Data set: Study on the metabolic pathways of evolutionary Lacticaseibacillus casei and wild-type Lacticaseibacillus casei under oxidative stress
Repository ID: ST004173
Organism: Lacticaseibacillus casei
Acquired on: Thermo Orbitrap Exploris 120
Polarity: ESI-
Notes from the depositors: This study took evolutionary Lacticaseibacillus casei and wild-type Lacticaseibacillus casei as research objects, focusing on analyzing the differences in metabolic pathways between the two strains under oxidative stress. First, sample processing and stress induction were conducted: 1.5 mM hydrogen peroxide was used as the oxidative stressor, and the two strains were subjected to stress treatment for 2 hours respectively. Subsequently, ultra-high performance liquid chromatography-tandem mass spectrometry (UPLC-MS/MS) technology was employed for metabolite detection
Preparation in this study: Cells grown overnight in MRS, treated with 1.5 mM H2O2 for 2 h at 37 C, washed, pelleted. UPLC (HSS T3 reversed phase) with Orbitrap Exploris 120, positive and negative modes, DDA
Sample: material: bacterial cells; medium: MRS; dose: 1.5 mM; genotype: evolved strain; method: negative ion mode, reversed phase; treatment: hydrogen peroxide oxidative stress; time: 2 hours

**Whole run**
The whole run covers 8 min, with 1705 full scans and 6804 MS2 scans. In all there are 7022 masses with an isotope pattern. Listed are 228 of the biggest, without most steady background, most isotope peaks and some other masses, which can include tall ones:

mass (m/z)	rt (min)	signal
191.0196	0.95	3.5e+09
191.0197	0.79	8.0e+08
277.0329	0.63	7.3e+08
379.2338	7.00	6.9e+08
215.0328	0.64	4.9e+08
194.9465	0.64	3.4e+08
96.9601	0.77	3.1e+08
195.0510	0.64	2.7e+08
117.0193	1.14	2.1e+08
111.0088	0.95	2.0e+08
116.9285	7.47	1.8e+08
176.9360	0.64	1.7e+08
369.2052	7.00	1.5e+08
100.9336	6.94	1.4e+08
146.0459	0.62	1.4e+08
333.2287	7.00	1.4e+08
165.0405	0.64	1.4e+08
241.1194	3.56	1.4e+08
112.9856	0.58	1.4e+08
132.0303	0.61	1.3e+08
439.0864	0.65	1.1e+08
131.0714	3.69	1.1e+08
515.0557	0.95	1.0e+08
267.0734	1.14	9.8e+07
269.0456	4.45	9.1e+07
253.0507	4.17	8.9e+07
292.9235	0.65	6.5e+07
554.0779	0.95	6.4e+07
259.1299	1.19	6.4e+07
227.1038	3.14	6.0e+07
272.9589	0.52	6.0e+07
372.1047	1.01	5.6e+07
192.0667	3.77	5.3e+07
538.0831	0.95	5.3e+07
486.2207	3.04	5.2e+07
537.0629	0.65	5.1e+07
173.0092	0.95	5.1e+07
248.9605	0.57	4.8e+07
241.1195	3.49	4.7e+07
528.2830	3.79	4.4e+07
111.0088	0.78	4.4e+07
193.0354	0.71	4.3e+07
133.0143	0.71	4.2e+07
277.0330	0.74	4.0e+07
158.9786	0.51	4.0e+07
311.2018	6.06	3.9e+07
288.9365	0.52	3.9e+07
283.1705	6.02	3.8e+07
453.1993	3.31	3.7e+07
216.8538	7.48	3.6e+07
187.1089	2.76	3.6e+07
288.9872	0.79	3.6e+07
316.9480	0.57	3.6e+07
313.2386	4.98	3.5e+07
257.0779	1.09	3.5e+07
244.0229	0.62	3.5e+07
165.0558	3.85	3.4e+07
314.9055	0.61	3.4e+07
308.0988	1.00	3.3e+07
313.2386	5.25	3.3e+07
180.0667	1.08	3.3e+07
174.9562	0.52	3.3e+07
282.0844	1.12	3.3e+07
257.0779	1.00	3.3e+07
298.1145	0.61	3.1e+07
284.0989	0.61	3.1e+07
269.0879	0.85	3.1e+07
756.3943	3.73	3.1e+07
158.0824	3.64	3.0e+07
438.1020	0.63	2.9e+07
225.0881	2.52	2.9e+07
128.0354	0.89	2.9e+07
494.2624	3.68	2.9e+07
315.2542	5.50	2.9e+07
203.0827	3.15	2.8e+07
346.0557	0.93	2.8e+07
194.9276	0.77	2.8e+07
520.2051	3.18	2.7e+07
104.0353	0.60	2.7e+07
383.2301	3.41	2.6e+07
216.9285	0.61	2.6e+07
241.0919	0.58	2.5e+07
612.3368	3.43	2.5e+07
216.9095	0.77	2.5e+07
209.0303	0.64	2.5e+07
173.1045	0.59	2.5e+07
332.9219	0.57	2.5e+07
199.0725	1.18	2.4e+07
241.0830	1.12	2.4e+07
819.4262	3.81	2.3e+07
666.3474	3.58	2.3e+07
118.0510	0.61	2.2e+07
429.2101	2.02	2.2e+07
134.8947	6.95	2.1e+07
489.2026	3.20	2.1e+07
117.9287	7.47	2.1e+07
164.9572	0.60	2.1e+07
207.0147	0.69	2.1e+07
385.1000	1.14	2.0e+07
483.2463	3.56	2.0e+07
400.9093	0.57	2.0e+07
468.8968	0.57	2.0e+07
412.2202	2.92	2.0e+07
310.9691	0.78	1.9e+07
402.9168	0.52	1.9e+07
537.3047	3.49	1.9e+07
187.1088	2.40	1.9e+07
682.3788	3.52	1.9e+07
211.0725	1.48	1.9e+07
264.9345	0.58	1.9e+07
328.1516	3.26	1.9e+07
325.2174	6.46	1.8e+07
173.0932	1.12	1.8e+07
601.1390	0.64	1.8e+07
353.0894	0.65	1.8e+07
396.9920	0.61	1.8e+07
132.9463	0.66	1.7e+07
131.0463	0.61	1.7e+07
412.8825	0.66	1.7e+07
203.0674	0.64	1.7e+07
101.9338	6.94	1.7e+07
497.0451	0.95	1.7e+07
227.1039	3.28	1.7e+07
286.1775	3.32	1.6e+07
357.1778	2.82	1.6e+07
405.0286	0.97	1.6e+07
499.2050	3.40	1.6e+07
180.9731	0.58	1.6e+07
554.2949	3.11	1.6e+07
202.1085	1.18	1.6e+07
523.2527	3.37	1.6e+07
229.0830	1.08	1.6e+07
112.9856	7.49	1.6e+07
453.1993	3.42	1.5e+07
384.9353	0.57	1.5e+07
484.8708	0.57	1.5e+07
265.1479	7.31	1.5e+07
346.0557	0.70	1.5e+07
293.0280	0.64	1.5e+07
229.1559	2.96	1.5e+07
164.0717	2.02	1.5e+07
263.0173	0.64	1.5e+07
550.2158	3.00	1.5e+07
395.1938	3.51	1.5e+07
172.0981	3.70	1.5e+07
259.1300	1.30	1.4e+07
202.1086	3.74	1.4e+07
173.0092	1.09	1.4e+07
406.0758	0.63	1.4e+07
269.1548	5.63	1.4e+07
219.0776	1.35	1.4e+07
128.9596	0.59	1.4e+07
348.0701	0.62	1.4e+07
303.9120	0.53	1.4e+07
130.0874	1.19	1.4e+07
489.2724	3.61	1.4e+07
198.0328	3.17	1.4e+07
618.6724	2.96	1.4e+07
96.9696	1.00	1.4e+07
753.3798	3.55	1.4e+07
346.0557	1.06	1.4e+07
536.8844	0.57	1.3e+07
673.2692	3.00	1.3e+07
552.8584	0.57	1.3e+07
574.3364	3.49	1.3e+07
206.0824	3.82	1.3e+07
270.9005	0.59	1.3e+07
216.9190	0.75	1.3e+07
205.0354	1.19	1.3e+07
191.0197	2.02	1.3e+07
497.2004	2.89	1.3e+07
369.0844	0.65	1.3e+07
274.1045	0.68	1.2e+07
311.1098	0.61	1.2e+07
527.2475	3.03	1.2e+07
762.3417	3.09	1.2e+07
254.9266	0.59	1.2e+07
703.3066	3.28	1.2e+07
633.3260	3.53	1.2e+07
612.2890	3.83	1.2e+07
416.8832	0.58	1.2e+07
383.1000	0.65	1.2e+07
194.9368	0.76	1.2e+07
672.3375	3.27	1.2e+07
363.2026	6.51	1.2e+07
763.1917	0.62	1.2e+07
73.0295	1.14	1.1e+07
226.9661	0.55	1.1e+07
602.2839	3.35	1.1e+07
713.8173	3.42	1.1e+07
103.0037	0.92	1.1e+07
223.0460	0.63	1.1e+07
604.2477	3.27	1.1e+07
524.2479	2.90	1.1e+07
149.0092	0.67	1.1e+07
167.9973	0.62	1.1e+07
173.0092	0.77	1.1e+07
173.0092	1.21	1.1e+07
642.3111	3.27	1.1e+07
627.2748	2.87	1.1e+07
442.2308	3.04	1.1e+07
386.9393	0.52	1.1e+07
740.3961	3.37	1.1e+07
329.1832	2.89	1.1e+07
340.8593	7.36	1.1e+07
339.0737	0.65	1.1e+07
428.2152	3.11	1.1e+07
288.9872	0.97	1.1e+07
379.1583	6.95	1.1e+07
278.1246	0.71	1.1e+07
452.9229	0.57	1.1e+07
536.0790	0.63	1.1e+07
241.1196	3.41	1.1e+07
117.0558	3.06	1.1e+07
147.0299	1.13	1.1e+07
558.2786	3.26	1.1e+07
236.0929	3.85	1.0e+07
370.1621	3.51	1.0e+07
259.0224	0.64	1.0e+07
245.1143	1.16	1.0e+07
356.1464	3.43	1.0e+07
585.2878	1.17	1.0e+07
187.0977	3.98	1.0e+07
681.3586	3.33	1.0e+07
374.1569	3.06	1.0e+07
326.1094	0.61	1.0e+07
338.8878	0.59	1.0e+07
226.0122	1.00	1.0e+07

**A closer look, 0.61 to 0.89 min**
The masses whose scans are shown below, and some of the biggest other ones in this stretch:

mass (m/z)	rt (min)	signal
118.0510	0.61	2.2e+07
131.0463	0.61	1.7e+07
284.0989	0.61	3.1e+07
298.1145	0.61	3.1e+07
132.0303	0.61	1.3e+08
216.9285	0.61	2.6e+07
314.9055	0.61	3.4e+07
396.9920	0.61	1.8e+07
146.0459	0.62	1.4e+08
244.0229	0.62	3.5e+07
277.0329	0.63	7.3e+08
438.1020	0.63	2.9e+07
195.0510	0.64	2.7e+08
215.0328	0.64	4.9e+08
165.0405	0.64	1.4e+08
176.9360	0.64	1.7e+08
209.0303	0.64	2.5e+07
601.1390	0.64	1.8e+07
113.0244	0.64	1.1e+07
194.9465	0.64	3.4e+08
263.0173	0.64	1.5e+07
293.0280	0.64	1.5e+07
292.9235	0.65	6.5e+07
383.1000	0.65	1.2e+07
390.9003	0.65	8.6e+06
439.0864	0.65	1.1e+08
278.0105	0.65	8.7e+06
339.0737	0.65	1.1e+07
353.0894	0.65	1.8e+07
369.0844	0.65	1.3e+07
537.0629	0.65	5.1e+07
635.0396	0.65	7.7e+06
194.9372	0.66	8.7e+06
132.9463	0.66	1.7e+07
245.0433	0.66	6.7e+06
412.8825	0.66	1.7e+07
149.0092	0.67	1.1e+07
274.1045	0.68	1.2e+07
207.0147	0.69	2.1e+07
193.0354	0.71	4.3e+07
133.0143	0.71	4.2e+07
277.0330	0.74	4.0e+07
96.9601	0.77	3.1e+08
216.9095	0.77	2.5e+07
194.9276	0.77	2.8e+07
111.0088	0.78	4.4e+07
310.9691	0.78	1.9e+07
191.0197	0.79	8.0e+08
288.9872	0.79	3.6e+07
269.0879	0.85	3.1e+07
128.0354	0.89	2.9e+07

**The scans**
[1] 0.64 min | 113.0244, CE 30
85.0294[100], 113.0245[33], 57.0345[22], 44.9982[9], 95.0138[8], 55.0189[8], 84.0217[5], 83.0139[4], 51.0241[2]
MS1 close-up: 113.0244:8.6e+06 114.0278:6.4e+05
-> The ion is C5H5O3-. May be an in-source fragment.
Annotated peaks: 44.9982 = CHO2- | 55.0189 = C3H3O- | 57.0345 = C3H5O- | 85.0294 = C4H5O2- | 95.0138 = C5H3O2- | 113.0245 = C5H5O3- (precursor)

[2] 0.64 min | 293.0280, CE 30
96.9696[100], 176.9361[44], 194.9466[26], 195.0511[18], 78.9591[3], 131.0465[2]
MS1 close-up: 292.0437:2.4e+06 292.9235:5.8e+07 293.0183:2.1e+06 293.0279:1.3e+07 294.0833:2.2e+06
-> Reads as inorganic or metal-containing ion. The spectrum may be mixed.

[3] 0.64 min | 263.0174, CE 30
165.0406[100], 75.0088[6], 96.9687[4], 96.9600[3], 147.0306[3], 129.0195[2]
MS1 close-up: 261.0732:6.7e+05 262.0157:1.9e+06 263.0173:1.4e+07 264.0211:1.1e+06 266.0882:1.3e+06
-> Level 4: C5H13O10P | [M-H]-.
Annotated peaks: 75.0088 = C2H3O3- | 165.0406 = C5H9O6-

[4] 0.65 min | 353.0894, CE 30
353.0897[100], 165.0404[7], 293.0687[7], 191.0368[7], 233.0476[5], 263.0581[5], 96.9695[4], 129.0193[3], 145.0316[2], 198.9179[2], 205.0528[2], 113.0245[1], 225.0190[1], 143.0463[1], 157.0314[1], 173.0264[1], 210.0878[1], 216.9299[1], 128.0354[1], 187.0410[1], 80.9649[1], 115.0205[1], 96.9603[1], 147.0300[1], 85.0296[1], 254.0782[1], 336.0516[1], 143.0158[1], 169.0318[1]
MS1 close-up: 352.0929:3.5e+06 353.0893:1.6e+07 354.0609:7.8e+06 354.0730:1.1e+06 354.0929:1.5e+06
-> Neutral losses: C2H4O2 to 293.0687, C6H10O5 to 191.0368, C6H12O6 to 173.0264. By mass alone: 147.0300 C5H7O5-, 143.0463 C5H7N2O3-, 129.0193 C5H5O4-, 128.0354 C5H6NO3-, 113.0245 C5H5O3-, 85.0296 C4H5O2-. Often a marker: 113.0245 (hexuronic acid or hexose fragment); isomers are possible.

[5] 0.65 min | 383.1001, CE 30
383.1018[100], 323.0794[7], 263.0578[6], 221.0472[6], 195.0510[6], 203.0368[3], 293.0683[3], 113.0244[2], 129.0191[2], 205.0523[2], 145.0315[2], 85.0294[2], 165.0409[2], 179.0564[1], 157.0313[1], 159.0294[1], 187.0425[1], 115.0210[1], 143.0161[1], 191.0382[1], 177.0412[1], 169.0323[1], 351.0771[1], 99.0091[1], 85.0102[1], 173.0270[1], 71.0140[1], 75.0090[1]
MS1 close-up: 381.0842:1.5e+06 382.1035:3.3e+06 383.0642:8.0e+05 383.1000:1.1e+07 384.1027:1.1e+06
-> Neutral losses: C2H4O2 to 323.0794, C6H10O5 to 221.0472, C6H12O6 to 203.0368. By mass alone: 129.0191 C5H5O4-, 113.0244 C5H5O3-, 99.0091 C4H3O3-, 85.0294 C4H5O2-, 75.0090 C2H3O3-, 71.0140 C3H3O2-. Often a marker: 113.0244 (hexuronic acid or hexose fragment); isomers are possible.

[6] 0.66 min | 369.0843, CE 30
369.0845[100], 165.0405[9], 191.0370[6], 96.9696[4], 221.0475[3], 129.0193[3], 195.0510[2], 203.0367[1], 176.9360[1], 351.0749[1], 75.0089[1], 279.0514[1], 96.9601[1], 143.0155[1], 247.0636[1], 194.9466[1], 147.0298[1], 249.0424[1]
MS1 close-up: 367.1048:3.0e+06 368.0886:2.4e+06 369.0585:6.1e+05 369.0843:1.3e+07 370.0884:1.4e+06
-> By mass alone: 147.0298 C5H7O5-, 129.0193 C5H5O4-, 75.0089 C2H3O3-.

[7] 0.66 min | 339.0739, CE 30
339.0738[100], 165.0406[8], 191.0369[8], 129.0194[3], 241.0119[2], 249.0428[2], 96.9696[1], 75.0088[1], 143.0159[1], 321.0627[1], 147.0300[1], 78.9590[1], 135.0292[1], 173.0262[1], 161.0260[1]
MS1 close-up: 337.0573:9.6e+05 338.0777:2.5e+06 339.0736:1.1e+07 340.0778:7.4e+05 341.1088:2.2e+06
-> Neutral losses: H2O to 321.0627. By mass alone: 147.0300 C5H7O5-, 129.0194 C5H5O4-, 75.0088 C2H3O3-.

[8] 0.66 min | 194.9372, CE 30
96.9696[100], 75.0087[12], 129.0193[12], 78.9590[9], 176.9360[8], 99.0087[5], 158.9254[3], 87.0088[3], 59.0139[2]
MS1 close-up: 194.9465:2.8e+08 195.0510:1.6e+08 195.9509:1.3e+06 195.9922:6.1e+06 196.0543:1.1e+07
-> Reads as salt cluster ion (H4O8SP-). The spectrum may be mixed.

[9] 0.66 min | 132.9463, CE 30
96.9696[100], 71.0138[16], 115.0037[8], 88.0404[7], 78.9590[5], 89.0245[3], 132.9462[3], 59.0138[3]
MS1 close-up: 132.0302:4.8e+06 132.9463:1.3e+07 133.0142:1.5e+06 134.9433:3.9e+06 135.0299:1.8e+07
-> Reads as inorganic or metal-containing ion.

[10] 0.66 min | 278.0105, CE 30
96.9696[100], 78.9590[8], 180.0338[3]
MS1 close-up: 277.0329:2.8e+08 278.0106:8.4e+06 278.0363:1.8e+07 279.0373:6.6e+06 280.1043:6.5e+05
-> Likely formula C5H14NO8PS ([M-H]-, ion C5H13NO8PS-).
Candidates for C5H14NO8PS [M-H]-, with the chance of each: CS(=O)(=O)NCC(O)C(O)COP(=O)(O)O (in silico), p=8% | O=P(O)(O)OCC(O)CNCCS(=O)(=O)O (in silico), p=6% | other, p=86%
Annotated peaks: 78.9590 = O3P- | 96.9696 = H2O4P-

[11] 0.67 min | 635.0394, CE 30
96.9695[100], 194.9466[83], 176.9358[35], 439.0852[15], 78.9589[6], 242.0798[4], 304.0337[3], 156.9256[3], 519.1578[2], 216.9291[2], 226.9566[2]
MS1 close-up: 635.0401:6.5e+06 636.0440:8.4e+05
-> Reads as inorganic or metal-containing ion.

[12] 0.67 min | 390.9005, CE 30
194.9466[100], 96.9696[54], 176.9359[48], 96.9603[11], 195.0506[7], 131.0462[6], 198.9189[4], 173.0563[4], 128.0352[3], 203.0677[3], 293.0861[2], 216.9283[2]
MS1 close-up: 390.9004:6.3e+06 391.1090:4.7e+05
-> Reads as inorganic or metal-containing ion.

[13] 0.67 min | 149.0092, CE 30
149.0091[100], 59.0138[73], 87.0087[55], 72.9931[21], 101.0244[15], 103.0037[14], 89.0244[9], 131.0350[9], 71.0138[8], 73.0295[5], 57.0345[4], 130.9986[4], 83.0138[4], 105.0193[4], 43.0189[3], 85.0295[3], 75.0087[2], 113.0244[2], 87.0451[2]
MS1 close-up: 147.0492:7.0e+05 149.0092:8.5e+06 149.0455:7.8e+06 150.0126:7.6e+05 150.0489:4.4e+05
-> Tentative: Tartaric acid (C4H6O6, [M-H]-), O=C(O)C(O)C(O)C(=O)O, or a close isomer. (Organic oxygen compounds > Organooxygen compounds).
Annotated peaks: 43.0189 = C2H3O- | 59.0138 = C2H3O2- | 72.9931 = C2HO3- | 75.0087 = C2H3O3- | 87.0087 = C3H3O3- | 103.0037 = C3H3O4- | 105.0193 = C3H5O4- | 130.9986 = C4H3O5- | 149.0091 = C4H5O6- (precursor)

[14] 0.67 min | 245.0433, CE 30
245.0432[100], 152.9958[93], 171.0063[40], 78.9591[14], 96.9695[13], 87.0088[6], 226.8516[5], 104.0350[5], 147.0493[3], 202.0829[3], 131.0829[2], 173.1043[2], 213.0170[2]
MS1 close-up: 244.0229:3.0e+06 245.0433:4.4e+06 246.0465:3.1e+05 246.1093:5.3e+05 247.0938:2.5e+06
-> The ion is C6H14O8P-.
Annotated peaks: 78.9591 = O3P- | 87.0088 = C3H3O3- | 96.9695 = H2O4P- | 152.9958 = C3H6O5P- | 171.0063 = C3H8O6P- | 245.0432 = C6H14O8P- (precursor)

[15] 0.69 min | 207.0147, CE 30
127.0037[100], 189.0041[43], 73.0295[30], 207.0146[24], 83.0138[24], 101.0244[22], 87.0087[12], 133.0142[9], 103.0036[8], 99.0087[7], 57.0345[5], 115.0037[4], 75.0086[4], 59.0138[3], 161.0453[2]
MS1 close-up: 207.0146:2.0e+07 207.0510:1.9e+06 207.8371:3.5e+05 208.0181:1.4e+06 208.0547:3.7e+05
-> [M-H]- of C6H8O8; best candidate, uncertain: Hydroxycitric acid, O=C(O)CC(O)(C(=O)O)C(O)C(=O)O. Likely class: Carboxylic acids and derivatives.
Candidates for C6H8O8 [M-H]-, with the chance of each: Hydroxycitric acid, O=C(O)CC(O)(C(=O)O)C(O)C(=O)O, p=52% | 2,3-dihydroxypropane-1,1,3-tricarboxylic acid, O=C(O)C(O)C(O)C(C(=O)O)C(=O)O, p=4% | 1,3-dihydroxypropane-1,2,3-tricarboxylic acid, O=C(O)C(O)C(C(=O)O)C(O)C(=O)O, p=4% | O=C(O)C(O)C(O)C1(O)OC1C(=O)O, p=4% | other, p=36%
Annotated peaks: 57.0345 = C3H5O- | 73.0295 = C3H5O2- | 83.0138 = C4H3O2- | 87.0087 = C3H3O3- | 99.0087 = C4H3O3- | 101.0244 = C4H5O3- | 103.0036 = C3H3O4- | 115.0037 = C4H3O4- | 127.0037 = C5H3O4- | 133.0142 = C4H5O5- | 189.0041 = C6H5O7- | 207.0146 = C6H7O8- (precursor)

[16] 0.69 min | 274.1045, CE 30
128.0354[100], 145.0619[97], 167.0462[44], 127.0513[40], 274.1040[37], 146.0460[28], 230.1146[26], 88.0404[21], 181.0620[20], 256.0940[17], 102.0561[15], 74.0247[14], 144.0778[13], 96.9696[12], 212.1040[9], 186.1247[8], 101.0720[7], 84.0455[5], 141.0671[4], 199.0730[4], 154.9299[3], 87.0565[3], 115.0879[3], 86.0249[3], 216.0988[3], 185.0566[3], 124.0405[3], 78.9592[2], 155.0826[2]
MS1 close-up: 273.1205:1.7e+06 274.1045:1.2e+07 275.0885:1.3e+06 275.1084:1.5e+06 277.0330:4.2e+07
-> Likely formula C10H17N3O6 ([M-H]-, ion C10H16N3O6-).
Candidates for C10H17N3O6 [M-H]-, with the chance of each: Ala-Gly-Glu, CC(N)C(=O)NCC(=O)NC(CCC(=O)O)C(=O)O, p=18% | Gly-Ala-Glu, CC(NC(=O)CN)C(=O)NC(CCC(=O)O)C(=O)O, p=4% | other, p=78%
Annotated peaks: 74.0247 = C2H4NO2- | 84.0455 = C4H6NO- | 88.0404 = C3H6NO2- | 101.0720 = C4H9N2O- | 102.0561 = C4H8NO2- | 127.0513 = C5H7N2O2- | 128.0354 = C5H6NO3- | 141.0671 = C6H9N2O2- | 144.0778 = C5H10N3O2- | 145.0619 = C5H9N2O3- | 146.0460 = C5H8NO4- | 167.0462 = C7H7N2O3- | 181.0620 = C8H9N2O3- | 186.1247 = C8H16N3O2- | 212.1040 = C9H14N3O3- | 230.1146 = C9H16N3O4- | 256.0940 = C10H14N3O5- | 274.1040 = C10H16N3O6- (precursor)

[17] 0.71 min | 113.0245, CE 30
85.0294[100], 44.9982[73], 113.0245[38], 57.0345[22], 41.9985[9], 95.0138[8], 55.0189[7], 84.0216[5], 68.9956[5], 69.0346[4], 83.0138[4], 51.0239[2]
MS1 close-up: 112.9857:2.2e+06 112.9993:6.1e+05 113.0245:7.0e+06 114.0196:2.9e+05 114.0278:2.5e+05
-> The ion is C5H5O3-. May be an in-source fragment.
Annotated peaks: 44.9982 = CHO2- | 55.0189 = C3H3O- | 57.0345 = C3H5O- | 69.0346 = C4H5O- | 85.0294 = C4H5O2- | 95.0138 = C5H3O2- | 113.0245 = C5H5O3- (precursor)

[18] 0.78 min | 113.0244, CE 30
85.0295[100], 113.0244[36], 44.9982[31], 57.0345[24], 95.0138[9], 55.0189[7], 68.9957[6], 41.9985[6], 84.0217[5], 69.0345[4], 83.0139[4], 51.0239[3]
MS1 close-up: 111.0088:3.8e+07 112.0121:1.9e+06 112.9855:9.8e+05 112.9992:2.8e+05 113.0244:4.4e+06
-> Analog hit: 1,2,4-benzenetriol | Oc1ccc(O)c(O)c1 | [M-H]- | delta -12.0000 | -C. Formula C5H6O3, [M-H]-. Treat the relationship as a lead only.
Annotated peaks: 55.0189 = C3H3O- | 57.0345 = C3H5O- | 69.0345 = C4H5O- | 83.0139 = C4H3O2- | 85.0295 = C4H5O2- | 95.0138 = C5H3O2- | 113.0244 = C5H5O3- (precursor)

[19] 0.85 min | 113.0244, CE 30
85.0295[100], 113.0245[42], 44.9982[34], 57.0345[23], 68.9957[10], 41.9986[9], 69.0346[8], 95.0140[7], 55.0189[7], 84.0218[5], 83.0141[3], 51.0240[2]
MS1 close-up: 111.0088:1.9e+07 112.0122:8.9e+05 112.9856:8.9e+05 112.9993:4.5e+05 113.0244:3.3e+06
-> The ion is C5H5O3-.
Annotated peaks: 44.9982 = CHO2- | 55.0189 = C3H3O- | 57.0345 = C3H5O- | 69.0346 = C4H5O- | 85.0295 = C4H5O2- | 95.0140 = C5H3O2- | 113.0245 = C5H5O3- (precursor)

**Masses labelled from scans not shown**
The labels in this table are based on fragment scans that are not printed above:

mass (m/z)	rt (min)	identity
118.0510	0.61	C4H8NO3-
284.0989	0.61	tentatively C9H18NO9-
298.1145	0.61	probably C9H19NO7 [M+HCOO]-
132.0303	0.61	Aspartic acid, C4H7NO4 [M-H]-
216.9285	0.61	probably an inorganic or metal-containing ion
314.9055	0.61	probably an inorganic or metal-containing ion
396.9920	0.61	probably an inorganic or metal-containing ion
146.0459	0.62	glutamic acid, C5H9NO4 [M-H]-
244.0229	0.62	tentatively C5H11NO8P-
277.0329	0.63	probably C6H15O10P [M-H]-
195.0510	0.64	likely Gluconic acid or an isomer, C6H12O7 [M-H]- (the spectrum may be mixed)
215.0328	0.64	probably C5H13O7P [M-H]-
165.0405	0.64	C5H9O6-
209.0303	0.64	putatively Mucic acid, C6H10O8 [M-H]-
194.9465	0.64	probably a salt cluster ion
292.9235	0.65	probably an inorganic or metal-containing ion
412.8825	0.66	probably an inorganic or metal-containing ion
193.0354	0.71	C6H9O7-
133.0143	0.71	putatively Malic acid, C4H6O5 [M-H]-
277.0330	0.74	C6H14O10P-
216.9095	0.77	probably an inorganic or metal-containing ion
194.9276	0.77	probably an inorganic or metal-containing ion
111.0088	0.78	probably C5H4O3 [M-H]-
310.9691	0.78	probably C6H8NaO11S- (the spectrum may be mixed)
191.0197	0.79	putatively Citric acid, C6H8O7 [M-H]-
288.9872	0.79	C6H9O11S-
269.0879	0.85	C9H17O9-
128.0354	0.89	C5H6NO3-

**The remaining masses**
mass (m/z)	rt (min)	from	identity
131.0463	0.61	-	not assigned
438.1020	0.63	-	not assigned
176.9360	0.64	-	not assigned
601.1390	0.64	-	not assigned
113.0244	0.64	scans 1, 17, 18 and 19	probably C5H6O3 [M-H]-
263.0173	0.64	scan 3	probably C5H13O10P [M-H]-
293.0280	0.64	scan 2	probably an inorganic or metal-containing ion
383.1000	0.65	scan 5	not assigned
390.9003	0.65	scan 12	probably an inorganic or metal-containing ion
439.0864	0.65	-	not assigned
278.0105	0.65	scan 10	probably C5H14NO8PS [M-H]-
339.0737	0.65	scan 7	not assigned
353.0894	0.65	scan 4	not assigned
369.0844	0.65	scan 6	not assigned
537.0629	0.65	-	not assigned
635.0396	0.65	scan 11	probably an inorganic or metal-containing ion
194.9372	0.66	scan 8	probably a salt cluster ion
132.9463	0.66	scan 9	probably an inorganic or metal-containing ion
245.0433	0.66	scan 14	C6H14O8P-
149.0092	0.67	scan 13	tentatively Tartaric acid or an isomer, C4H6O6 [M-H]-
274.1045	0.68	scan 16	probably C10H17N3O6 [M-H]-
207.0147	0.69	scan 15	tentatively Hydroxycitric acid, C6H8O8 [M-H]-
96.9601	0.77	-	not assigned